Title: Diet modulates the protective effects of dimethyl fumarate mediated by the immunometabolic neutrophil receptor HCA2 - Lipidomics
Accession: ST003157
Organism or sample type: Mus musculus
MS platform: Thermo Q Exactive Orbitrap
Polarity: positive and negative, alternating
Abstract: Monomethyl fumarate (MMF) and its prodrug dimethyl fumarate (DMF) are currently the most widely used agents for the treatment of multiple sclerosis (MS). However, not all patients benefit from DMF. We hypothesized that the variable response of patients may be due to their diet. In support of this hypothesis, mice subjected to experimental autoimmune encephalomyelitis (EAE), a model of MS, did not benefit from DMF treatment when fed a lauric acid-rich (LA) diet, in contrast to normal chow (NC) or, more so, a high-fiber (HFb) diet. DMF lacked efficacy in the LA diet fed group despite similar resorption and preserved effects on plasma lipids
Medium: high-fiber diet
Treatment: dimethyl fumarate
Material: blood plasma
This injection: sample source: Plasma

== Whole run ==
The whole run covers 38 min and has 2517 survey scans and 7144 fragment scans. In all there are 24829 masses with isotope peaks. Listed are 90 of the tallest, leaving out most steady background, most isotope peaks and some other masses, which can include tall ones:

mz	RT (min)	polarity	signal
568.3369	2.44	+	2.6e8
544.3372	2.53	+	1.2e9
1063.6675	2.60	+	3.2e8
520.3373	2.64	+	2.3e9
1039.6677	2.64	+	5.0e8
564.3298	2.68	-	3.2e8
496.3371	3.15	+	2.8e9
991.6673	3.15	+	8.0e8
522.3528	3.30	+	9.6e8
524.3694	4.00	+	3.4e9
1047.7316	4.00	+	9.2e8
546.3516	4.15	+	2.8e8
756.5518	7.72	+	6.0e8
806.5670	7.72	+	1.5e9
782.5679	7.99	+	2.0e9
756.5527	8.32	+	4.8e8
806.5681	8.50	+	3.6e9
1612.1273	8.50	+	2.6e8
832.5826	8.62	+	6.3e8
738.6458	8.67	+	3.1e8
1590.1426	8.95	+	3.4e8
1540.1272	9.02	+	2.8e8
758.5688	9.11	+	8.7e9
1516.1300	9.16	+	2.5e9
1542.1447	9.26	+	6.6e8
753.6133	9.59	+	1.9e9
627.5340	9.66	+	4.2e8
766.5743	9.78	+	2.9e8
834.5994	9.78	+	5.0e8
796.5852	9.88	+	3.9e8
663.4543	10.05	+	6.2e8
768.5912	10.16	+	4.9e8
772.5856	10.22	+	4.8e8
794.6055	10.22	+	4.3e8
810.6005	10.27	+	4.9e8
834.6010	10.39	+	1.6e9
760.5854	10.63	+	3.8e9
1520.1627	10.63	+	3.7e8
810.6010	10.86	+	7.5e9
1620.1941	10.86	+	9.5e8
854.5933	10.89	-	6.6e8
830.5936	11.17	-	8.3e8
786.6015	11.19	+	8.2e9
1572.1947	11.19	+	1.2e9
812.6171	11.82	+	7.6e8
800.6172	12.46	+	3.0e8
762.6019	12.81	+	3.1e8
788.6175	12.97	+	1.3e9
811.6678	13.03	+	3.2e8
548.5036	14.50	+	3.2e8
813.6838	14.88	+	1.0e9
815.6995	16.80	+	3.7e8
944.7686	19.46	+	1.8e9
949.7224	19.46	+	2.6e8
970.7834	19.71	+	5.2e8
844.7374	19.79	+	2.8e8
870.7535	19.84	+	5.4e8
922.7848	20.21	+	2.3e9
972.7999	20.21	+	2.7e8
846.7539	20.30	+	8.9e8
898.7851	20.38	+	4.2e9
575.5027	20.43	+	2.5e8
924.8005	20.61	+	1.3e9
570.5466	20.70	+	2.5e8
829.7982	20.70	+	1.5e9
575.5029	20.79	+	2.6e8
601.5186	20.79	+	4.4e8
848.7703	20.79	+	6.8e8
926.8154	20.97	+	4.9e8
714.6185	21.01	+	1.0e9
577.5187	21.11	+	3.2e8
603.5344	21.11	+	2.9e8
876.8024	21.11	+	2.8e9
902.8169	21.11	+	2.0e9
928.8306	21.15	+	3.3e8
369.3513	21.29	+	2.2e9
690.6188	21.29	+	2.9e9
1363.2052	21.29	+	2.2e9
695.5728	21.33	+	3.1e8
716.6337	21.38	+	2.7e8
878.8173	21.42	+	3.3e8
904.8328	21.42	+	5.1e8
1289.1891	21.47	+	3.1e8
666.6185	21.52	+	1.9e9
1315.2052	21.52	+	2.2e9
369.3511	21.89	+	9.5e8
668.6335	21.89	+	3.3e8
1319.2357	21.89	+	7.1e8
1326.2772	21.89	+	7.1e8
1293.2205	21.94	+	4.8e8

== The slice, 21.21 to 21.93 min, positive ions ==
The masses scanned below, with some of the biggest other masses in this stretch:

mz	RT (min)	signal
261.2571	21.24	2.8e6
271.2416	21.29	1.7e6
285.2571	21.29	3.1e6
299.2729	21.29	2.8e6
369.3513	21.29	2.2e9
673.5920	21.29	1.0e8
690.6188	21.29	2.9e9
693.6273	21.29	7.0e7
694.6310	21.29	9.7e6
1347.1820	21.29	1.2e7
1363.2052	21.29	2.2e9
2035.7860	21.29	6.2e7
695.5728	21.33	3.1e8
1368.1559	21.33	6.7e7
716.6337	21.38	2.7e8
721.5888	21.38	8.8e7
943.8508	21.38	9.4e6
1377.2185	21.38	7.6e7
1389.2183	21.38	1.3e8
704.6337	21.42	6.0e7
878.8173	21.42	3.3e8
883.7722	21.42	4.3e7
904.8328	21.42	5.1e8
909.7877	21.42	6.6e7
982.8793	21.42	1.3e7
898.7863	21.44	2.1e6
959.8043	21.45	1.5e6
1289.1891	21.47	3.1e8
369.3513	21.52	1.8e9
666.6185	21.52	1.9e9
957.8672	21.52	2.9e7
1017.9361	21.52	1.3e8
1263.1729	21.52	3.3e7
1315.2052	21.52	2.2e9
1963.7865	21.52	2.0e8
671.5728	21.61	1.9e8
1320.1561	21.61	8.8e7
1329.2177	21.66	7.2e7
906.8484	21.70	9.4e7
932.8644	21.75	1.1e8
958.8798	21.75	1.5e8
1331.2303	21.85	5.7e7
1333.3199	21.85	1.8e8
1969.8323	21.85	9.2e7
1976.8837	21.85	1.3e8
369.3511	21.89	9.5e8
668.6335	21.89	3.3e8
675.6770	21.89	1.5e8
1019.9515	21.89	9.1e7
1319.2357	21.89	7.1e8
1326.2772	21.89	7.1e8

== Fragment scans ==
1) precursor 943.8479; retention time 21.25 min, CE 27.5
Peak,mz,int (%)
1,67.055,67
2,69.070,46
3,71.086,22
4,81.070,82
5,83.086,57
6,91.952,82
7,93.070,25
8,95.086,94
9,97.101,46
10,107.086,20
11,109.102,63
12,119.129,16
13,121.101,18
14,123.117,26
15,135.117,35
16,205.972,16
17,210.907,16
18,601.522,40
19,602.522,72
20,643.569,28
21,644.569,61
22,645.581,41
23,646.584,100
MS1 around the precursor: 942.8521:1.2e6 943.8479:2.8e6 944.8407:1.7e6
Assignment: Ion formula C59H111N2O6+; adduct and structure open. Another ion of the same compound would help confirm this.
Peak assignments:
67.055: C5H7+
69.070: C5H9+
71.086: C5H11+
81.070: C6H9+
83.086: C6H11+
93.070: C7H9+
95.086: C7H11+
97.101: C7H13+
107.086: C8H11+
109.102: C8H13+
121.101: C9H13+
123.117: C9H15+
135.117: C10H15+
646.584: C41H76NO4+

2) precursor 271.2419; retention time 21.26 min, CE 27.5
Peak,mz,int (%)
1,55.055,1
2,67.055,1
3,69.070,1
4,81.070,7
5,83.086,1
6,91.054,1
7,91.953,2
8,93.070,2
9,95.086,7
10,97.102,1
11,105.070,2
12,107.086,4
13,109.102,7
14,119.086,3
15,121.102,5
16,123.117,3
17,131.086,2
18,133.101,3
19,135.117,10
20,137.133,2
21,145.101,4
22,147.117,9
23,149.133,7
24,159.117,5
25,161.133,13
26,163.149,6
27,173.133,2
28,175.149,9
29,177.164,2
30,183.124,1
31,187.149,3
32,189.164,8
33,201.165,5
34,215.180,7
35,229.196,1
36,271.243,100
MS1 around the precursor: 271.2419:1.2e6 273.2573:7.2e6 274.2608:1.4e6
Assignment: Ion formula C20H31+; adduct and structure open.
Peak assignments:
55.055: C4H7+
67.055: C5H7+
69.070: C5H9+
81.070: C6H9+
83.086: C6H11+
91.054: C7H7+
93.070: C7H9+
95.086: C7H11+
97.102: C7H13+
105.070: C8H9+
107.086: C8H11+
109.102: C8H13+
119.086: C9H11+
121.102: C9H13+
123.117: C9H15+
131.086: C10H11+
133.101: C10H13+
135.117: C10H15+
137.133: C10H17+
145.101: C11H13+
147.117: C11H15+
149.133: C11H17+
159.117: C12H15+
161.133: C12H17+
163.149: C12H19+
173.133: C13H17+ (C7H14 lost)
175.149: C13H19+ (C7H12 lost)
177.164: C13H21+ (C7H10 lost)
187.149: C14H19+ (C6H12 lost)
189.164: C14H21+ (C6H10 lost)
201.165: C15H21+ (C5H10 lost)
215.180: C16H23+ (C4H8 lost)
229.196: C17H25+ (C3H6 lost)
271.243: C20H31+ precursor

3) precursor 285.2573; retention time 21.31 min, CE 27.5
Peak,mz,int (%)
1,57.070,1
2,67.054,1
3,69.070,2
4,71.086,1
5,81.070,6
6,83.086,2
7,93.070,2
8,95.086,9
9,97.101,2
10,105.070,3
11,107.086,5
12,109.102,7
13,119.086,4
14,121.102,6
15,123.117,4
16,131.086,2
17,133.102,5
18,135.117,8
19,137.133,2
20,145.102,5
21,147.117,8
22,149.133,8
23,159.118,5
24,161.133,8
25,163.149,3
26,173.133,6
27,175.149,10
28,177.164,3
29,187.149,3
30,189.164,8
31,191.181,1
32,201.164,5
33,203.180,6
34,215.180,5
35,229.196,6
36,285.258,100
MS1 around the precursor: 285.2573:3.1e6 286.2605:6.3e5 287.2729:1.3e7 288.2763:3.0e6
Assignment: Ion formula C21H33+; adduct and structure open.
Peak assignments:
57.070: C4H9+
67.054: C5H7+
69.070: C5H9+
71.086: C5H11+
81.070: C6H9+
83.086: C6H11+
93.070: C7H9+
95.086: C7H11+
97.101: C7H13+
105.070: C8H9+
107.086: C8H11+
109.102: C8H13+
119.086: C9H11+
121.102: C9H13+
123.117: C9H15+
131.086: C10H11+
133.102: C10H13+
135.117: C10H15+
137.133: C10H17+
145.102: C11H13+
147.117: C11H15+
149.133: C11H17+
159.118: C12H15+
161.133: C12H17+
163.149: C12H19+
173.133: C13H17+
175.149: C13H19+
177.164: C13H21+
187.149: C14H19+ (C7H14 lost)
189.164: C14H21+ (C7H12 lost)
191.181: C14H23+ (C7H10 lost)
201.164: C15H21+ (C6H12 lost)
203.180: C15H23+ (C6H10 lost)
215.180: C16H23+ (C5H10 lost)
229.196: C17H25+ (C4H8 lost)
285.258: C21H33+ precursor

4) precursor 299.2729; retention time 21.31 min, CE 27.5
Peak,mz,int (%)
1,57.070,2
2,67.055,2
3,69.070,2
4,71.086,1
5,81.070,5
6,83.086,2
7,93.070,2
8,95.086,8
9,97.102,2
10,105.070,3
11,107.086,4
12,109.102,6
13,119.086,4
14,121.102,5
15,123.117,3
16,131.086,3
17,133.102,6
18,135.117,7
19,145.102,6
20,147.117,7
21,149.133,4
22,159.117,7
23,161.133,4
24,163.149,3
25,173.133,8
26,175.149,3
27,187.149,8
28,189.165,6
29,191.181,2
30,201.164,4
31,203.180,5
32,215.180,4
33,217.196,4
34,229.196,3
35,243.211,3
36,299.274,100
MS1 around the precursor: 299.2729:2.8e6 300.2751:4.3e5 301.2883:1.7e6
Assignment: Ion formula C22H35+; adduct and structure open.
Peak assignments:
57.070: C4H9+
67.055: C5H7+
69.070: C5H9+
71.086: C5H11+
81.070: C6H9+
83.086: C6H11+
93.070: C7H9+
95.086: C7H11+
97.102: C7H13+
105.070: C8H9+
107.086: C8H11+
109.102: C8H13+
119.086: C9H11+
121.102: C9H13+
123.117: C9H15+
131.086: C10H11+
133.102: C10H13+
135.117: C10H15+
145.102: C11H13+
147.117: C11H15+
149.133: C11H17+
159.117: C12H15+
161.133: C12H17+
163.149: C12H19+
173.133: C13H17+
175.149: C13H19+
187.149: C14H19+
189.165: C14H21+
191.181: C14H23+
201.164: C15H21+ (C7H14 lost)
203.180: C15H23+ (C7H12 lost)
215.180: C16H23+ (C6H12 lost)
217.196: C16H25+ (C6H10 lost)
229.196: C17H25+ (C5H10 lost)
243.211: C18H27+ (C4H8 lost)
299.274: C22H35+ precursor

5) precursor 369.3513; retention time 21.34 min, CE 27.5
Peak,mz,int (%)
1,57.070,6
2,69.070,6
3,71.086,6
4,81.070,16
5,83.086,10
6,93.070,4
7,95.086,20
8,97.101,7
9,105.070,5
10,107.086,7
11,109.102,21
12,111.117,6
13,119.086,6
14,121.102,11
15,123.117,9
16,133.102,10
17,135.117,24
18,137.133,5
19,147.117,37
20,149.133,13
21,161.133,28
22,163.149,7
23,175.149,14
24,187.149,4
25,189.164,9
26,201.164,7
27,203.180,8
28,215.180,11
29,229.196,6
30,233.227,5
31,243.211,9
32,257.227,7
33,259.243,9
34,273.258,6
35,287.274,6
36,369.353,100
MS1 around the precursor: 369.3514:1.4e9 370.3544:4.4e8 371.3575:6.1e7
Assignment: Ion formula C27H45+; adduct and structure open. Class: Steroids and steroid derivatives. May be an in-source fragment.
Peak assignments:
57.070: C4H9+
69.070: C5H9+
71.086: C5H11+
81.070: C6H9+
83.086: C6H11+
93.070: C7H9+
95.086: C7H11+
97.101: C7H13+
105.070: C8H9+
107.086: C8H11+
109.102: C8H13+
111.117: C8H15+
119.086: C9H11+
121.102: C9H13+
123.117: C9H15+
133.102: C10H13+
135.117: C10H15+
137.133: C10H17+
147.117: C11H15+
149.133: C11H17+
161.133: C12H17+
163.149: C12H19+
175.149: C13H19+
187.149: C14H19+
189.164: C14H21+
201.164: C15H21+
203.180: C15H23+
215.180: C16H23+
229.196: C17H25+
233.227: C17H29+
243.211: C18H27+
257.227: C19H29+
259.243: C19H31+
273.258: C20H33+ (C7H12 lost)
287.274: C21H35+ (C6H10 lost)
369.353: C27H45+ precursor

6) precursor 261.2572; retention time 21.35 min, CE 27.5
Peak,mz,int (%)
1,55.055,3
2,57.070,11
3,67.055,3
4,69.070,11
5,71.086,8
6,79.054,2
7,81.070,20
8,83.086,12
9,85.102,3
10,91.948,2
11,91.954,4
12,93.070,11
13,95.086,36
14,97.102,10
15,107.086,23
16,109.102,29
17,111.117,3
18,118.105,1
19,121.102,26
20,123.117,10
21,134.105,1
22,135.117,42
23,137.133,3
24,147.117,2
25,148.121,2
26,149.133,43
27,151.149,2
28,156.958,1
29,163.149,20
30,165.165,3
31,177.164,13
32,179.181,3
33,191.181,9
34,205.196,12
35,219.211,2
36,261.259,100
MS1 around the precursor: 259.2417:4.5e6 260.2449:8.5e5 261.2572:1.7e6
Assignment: Ion formula C19H33+; adduct and structure open. Class: Unsaturated hydrocarbons.
Peak assignments:
55.055: C4H7+
57.070: C4H9+
67.055: C5H7+
69.070: C5H9+
71.086: C5H11+
79.054: C6H7+
81.070: C6H9+
83.086: C6H11+
85.102: C6H13+
93.070: C7H9+
95.086: C7H11+
97.102: C7H13+
107.086: C8H11+
109.102: C8H13+
111.117: C8H15+
121.102: C9H13+
123.117: C9H15+
135.117: C10H15+
137.133: C10H17+
149.133: C11H17+
151.149: C11H19+
163.149: C12H19+ (C7H14 lost)
165.165: C12H21+ (C7H12 lost)
177.164: C13H21+ (C6H12 lost)
179.181: C13H23+ (C6H10 lost)
191.181: C14H23+ (C5H10 lost)
205.196: C15H25+ (C4H8 lost)
261.259: C19H33+ precursor

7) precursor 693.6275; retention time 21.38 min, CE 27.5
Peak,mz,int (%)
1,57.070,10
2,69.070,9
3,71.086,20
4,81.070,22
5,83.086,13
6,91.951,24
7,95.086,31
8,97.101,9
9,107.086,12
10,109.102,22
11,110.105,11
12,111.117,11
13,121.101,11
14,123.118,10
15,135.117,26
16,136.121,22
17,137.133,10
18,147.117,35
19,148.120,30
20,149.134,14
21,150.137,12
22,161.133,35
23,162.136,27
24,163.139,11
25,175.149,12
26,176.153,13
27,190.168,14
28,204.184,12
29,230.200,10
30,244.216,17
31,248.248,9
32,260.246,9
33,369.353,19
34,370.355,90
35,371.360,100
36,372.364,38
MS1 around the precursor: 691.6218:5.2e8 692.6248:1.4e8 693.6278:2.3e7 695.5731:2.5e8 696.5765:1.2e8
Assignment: Fragments with one fitting formula: 149.134 C11H17+, 137.133 C10H17+, 135.117 C10H15+, 123.118 C9H15+, 111.117 C8H15+, 109.102 C8H13+, 107.086 C8H11+, 97.101 C7H13+, 95.086 C7H11+, 83.086 C6H11+, 81.070 C6H9+, 71.086 C5H11+, 69.070 C5H9+, 57.070 C4H9+. Formula: undetermined. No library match.

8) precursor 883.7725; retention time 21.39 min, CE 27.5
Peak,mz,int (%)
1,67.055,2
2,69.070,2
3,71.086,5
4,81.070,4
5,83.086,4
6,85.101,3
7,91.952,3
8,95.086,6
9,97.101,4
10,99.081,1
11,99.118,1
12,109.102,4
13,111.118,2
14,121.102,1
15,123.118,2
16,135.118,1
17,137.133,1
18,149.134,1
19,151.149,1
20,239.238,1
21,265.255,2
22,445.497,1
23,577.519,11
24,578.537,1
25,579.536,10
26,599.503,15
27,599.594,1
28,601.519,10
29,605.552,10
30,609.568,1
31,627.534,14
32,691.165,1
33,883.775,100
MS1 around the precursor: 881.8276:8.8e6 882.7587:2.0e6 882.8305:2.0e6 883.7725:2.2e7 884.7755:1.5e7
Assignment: Likely formula C55H104O6 ([M+Na]+, ion C55H104NaO6+). Class: Glycerolipids.
Peak assignments:
67.055: C5H7+
69.070: C5H9+
71.086: C5H11+
81.070: C6H9+
83.086: C6H11+
85.101: C6H13+
95.086: C7H11+
97.101: C7H13+
99.081: C6H11O+
99.118: C7H15+
109.102: C8H13+
111.118: C8H15+
121.102: C9H13+
123.118: C9H15+
135.118: C10H15+
137.133: C10H17+
149.134: C11H17+
151.149: C11H19+
239.238: C16H31O+
265.255: C18H33O+
599.503: C37H68NaO4+
599.594: C38H79O4+
627.534: C39H72NaO4+
883.775: C55H104NaO6+ precursor

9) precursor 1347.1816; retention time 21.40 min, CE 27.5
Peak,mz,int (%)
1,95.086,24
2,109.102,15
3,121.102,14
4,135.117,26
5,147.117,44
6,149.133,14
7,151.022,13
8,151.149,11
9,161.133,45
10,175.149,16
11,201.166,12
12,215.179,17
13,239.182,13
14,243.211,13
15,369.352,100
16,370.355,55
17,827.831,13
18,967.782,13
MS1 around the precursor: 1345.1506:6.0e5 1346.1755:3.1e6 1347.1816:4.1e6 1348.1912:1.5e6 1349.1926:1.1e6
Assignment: Fragments with one fitting formula: 161.133 C12H17+, 151.149 C11H19+, 149.133 C11H17+, 147.117 C11H15+, 135.117 C10H15+, 121.102 C9H13+, 109.102 C8H13+, 95.086 C7H11+. Formula: undetermined. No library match.

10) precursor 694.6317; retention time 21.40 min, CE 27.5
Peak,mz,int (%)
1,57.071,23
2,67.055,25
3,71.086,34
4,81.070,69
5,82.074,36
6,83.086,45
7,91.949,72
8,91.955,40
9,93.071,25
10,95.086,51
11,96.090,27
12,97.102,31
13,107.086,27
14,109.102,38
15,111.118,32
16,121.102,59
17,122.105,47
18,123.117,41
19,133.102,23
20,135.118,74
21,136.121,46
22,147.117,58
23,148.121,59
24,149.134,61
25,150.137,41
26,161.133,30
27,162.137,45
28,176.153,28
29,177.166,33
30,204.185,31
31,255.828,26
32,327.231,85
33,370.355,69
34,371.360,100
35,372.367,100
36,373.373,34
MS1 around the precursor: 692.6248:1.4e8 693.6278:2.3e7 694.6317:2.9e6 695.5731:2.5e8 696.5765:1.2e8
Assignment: Fragments with one fitting formula: 161.133 C12H17+, 149.134 C11H17+, 135.118 C10H15+, 133.102 C10H13+, 123.117 C9H15+, 121.102 C9H13+, 111.118 C8H15+, 109.102 C8H13+, 107.086 C8H11+, 97.102 C7H13+, 95.086 C7H11+, 93.071 C7H9+, 83.086 C6H11+, 81.070 C6H9+, 71.086 C5H11+, 67.055 C5H7+, 57.071 C4H9+. Formula: undetermined. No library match.

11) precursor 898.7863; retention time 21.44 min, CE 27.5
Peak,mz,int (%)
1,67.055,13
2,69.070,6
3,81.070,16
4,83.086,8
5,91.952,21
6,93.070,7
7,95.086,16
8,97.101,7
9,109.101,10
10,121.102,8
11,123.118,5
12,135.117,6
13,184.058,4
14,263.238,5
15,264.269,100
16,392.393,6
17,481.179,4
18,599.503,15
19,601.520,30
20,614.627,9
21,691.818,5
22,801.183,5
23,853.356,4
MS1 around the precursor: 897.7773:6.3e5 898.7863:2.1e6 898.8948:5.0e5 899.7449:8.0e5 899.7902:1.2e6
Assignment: Ion formula C57H104NO6+; adduct and structure open. Class: Glycerolipids.
Peak assignments:
67.055: C5H7+
69.070: C5H9+
81.070: C6H9+
83.086: C6H11+
93.070: C7H9+
95.086: C7H11+
97.101: C7H13+
109.101: C8H13+
121.102: C9H13+
123.118: C9H15+
135.117: C10H15+
263.238: C18H31O+
264.269: C18H34N+
392.393: C26H50NO+
599.503: C39H67O4+
601.520: C39H69O4+
614.627: C42H80NO+

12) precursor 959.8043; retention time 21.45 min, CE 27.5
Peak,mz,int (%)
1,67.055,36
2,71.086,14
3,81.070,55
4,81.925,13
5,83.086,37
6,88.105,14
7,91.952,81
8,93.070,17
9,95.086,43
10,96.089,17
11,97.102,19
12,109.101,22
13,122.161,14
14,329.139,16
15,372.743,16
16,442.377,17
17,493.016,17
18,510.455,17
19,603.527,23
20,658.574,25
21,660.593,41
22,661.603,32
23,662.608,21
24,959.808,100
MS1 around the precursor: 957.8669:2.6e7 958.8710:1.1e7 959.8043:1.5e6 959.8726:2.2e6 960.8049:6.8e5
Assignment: Ion formula C61H108NaO6+; adduct and structure open. Class: Glycerolipids. Another ion of the same compound would help confirm this. The spectrum may be mixed.
Peak assignments:
67.055: C5H7+
71.086: C5H11+
81.070: C6H9+
83.086: C6H11+
93.070: C7H9+
95.086: C7H11+
97.102: C7H13+
109.101: C8H13+
959.808: C61H108NaO6+ precursor

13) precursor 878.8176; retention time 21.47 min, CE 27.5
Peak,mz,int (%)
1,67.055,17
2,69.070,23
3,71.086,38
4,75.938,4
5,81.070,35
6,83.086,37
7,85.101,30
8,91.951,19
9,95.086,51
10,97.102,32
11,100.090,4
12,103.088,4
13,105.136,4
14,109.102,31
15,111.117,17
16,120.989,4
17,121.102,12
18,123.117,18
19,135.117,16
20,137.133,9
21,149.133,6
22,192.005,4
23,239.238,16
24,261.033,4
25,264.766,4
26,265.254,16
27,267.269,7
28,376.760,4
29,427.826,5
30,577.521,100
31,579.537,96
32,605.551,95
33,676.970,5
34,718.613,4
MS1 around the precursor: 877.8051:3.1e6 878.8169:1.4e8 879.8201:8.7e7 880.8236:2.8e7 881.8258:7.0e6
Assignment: Comes out with scan 8, and the two masses fit one molecule, C55H104O6, as [M+Na]+ there and [M+NH4]+ here. [M+NH4]+ of TG 52:1, C55H104O6 (rule-based lipid annotation).
Peak assignments:
67.055: C5H7+
69.070: C5H9+
71.086: C5H11+
81.070: C6H9+
83.086: C6H11+
85.101: C6H13+
95.086: C7H11+
97.102: C7H13+
109.102: C8H13+
111.117: C8H15+
121.102: C9H13+
123.117: C9H15+
135.117: C10H15+
137.133: C10H17+
149.133: C11H17+
239.238: C16H31O+
265.254: C18H33O+
267.269: C18H35O+
577.521: C37H69O4+
579.537: C37H71O4+
605.551: C39H73O4+

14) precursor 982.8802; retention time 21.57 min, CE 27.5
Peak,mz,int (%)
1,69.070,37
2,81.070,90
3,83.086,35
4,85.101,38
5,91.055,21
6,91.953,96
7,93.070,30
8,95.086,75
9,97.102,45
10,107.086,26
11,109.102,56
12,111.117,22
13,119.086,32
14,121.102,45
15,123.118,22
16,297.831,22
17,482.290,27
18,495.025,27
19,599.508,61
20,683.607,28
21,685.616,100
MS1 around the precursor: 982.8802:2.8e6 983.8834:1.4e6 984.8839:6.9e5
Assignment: Ion formula C63H116NO6+; adduct and structure open. Class: Glycerolipids.
Peak assignments:
69.070: C5H9+
81.070: C6H9+
83.086: C6H11+
85.101: C6H13+
91.055: C7H7+
93.070: C7H9+
95.086: C7H11+
97.102: C7H13+
107.086: C8H11+
109.102: C8H13+
111.117: C8H15+
119.086: C9H11+
121.102: C9H13+
123.118: C9H15+
599.508: C39H67O4+
685.616: C45H81O4+

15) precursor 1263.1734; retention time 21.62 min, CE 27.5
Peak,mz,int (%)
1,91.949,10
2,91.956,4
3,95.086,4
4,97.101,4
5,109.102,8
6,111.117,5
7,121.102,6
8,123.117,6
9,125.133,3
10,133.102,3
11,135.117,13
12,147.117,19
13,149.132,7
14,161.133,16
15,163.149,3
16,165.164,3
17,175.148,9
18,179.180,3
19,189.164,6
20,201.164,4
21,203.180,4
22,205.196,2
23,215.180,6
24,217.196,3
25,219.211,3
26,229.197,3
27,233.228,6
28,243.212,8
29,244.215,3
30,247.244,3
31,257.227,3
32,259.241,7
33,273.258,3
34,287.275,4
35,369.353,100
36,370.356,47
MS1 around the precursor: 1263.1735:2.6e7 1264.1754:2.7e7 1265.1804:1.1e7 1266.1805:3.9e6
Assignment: Lipid CE 16:1 (C43H74O2, [2M+NH4]+); chains and positions are not fixed. Another ion of the same compound would help confirm this.
Peak assignments:
95.086: C7H11+
97.101: C7H13+
109.102: C8H13+
111.117: C8H15+
121.102: C9H13+
123.117: C9H15+
135.117: C10H15+
147.117: C11H15+
149.132: C11H17+
161.133: C12H17+
175.148: C13H19+
189.164: C14H21+
203.180: C15H23+
215.180: C16H23+
233.228: C17H29+
243.212: C18H27+
259.241: C19H31+
369.353: C27H45+

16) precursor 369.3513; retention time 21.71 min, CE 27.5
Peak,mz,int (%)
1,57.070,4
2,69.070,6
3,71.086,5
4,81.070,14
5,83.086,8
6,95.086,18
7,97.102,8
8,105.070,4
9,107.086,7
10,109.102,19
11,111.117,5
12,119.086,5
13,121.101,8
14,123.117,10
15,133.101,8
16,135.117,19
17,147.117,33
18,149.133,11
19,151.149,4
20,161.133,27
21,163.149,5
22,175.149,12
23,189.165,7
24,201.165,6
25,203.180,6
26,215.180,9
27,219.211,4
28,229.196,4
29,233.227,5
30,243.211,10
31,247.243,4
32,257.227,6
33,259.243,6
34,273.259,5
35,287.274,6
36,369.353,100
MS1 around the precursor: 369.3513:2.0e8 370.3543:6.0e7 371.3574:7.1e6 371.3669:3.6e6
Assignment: Ion formula C27H45+; adduct and structure open. Class: Steroids and steroid derivatives. May be an in-source fragment.
Peak assignments:
57.070: C4H9+
69.070: C5H9+
71.086: C5H11+
81.070: C6H9+
83.086: C6H11+
95.086: C7H11+
97.102: C7H13+
105.070: C8H9+
107.086: C8H11+
109.102: C8H13+
111.117: C8H15+
119.086: C9H11+
121.101: C9H13+
123.117: C9H15+
133.101: C10H13+
135.117: C10H15+
147.117: C11H15+
149.133: C11H17+
151.149: C11H19+
161.133: C12H17+
163.149: C12H19+
175.149: C13H19+
189.165: C14H21+
201.165: C15H21+
203.180: C15H23+
215.180: C16H23+
219.211: C16H27+
229.196: C17H25+
233.227: C17H29+
243.211: C18H27+
247.243: C18H31+
257.227: C19H29+
259.243: C19H31+
273.259: C20H33+ (C7H12 lost)
287.274: C21H35+ (C6H10 lost)
369.353: C27H45+ precursor

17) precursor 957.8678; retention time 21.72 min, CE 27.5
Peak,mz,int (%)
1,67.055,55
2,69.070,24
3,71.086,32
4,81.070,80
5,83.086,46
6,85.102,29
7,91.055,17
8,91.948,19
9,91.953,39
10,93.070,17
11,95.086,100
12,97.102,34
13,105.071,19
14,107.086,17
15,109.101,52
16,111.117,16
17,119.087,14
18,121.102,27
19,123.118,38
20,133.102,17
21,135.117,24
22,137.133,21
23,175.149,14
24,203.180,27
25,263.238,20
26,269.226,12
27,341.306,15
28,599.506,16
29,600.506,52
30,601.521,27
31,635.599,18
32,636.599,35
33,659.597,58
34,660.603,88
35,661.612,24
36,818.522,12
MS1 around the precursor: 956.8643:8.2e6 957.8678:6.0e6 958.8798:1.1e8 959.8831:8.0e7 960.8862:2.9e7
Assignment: Ion formula C61H114NO6+; adduct and structure open. Class: Glycerolipids. What was isolated is the M+1 isotope of that ion.

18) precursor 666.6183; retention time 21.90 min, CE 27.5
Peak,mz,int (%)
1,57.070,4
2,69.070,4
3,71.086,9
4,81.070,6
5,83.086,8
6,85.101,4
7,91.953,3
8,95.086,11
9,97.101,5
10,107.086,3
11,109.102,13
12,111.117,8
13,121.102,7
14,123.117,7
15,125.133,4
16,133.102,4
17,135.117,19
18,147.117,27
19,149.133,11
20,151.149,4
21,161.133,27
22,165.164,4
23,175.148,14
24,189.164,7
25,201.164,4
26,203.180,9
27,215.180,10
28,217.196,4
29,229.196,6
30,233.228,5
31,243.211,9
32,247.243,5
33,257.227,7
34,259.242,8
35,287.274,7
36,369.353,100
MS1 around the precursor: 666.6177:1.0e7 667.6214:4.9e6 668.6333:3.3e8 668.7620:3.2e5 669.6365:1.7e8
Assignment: Level 3: CE 18:2 | C45H76O2 | [M+NH4]+.
Peak assignments:
71.086: C5H11+
81.070: C6H9+
83.086: C6H11+
95.086: C7H11+
97.101: C7H13+
109.102: C8H13+
111.117: C8H15+
121.102: C9H13+
123.117: C9H15+
133.102: C10H13+
135.117: C10H15+
147.117: C11H15+
149.133: C11H17+
161.133: C12H17+
175.148: C13H19+
189.164: C14H21+
201.164: C15H21+
203.180: C15H23+
215.180: C16H23+
217.196: C16H25+
229.196: C17H25+
233.228: C17H29+
243.211: C18H27+
247.243: C18H31+
257.227: C19H29+
259.242: C19H31+
287.274: C21H35+
369.353: C27H45+

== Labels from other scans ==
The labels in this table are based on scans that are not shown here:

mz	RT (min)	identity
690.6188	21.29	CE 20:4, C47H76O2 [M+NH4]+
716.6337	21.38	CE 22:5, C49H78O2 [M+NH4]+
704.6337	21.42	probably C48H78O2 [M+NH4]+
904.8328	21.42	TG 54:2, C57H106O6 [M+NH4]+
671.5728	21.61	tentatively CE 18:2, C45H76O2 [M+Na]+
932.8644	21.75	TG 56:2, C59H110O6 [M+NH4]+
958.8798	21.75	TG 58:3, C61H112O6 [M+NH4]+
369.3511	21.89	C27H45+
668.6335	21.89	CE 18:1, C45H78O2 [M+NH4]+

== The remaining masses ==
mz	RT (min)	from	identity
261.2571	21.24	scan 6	C19H33+
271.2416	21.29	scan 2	C20H31+
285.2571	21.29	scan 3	C21H33+
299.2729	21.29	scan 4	C22H35+
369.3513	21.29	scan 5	C27H45+
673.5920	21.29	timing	probably [M+H]+ of the molecule that gives 690.6188 (CE 20:4)
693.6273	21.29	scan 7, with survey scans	probably an isotope peak of 690.6188
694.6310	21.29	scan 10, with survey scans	probably an isotope peak of 690.6188
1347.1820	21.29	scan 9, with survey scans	probably an isotope peak of 1346.1774
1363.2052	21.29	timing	probably [2M+NH4]+ of the molecule that gives 690.6188 (CE 20:4)
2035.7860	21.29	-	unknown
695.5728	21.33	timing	probably [M+Na]+ of the molecule that gives 690.6188 (CE 20:4)
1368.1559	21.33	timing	probably [2M+Na]+ of the molecule that gives 690.6188 (CE 20:4)
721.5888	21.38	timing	probably [M+Na]+ of the molecule that gives 716.6337 (CE 22:5)
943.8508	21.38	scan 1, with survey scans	probably an isotope peak of 942.8485, and not the ion that its scan alone suggests
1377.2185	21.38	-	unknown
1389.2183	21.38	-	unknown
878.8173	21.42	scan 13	TG 52:1, C55H104O6 [M+NH4]+
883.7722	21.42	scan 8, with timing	probably [M+Na]+ of the molecule that gives 878.8173 (TG 52:1)
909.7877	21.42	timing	probably [M+Na]+ of the molecule that gives 904.8328 (TG 54:2)
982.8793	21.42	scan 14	C63H116NO6+
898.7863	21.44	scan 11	C57H104NO6+
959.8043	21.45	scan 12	probably C61H108NaO6+ (the spectrum may be mixed)
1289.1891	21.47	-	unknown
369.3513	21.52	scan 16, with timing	C27H45+, probably an in-source fragment of the molecule that gives 666.6185 (CE 18:2)
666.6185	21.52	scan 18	CE 18:2, C45H76O2 [M+NH4]+
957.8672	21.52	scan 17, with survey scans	probably an isotope peak of 956.8637
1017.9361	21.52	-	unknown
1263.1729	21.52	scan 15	likely CE 16:1, C43H74O2 [2M+NH4]+
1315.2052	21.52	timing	probably [2M+NH4]+ of the molecule that gives 666.6185 (CE 18:2)
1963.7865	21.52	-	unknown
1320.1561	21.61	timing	probably [2M+Na]+ of the molecule that gives 671.5728 (tentatively CE 18:2)
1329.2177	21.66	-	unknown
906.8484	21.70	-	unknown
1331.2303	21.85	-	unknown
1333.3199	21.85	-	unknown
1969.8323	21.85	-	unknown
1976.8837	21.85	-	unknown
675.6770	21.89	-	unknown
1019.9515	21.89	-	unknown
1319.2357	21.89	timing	probably [2M+NH4]+ of the molecule that gives 668.6335 (CE 18:1)
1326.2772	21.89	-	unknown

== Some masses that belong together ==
- At 21.29 min, 5 masses probably come from one molecule, CE 20:4 (C47H76O2): 690.6188 [M+NH4]+, 673.5920 [M+H]+, 695.5728 [M+Na]+, 1368.1559 [2M+Na]+ and 1363.2052 [2M+NH4]+.
- At 21.38 min, 2 masses probably come from one molecule, CE 22:5 (C49H78O2): 716.6337 [M+NH4]+ and 721.5888 [M+Na]+.
- At 21.42 min, 2 masses probably come from one molecule, TG 52:1 (C55H104O6): 878.8173 [M+NH4]+ and 883.7722 [M+Na]+.
- At 21.42 min, 2 masses probably come from one molecule, TG 54:2 (C57H106O6): 904.8328 [M+NH4]+ and 909.7877 [M+Na]+.
- At 21.52 min, 3 masses probably come from one molecule, CE 18:2 (C45H76O2): 666.6185 [M+NH4]+, 1315.2052 [2M+NH4]+ and 369.3513 fragment.
- At 21.61 min, 2 masses probably come from one molecule, tentatively CE 18:2 (C45H76O2): 671.5728 [M+Na]+ and 1320.1561 [2M+Na]+.
- At 21.89 min, 2 masses probably come from one molecule, CE 18:1 (C45H78O2): 668.6335 [M+NH4]+ and 1319.2357 [2M+NH4]+.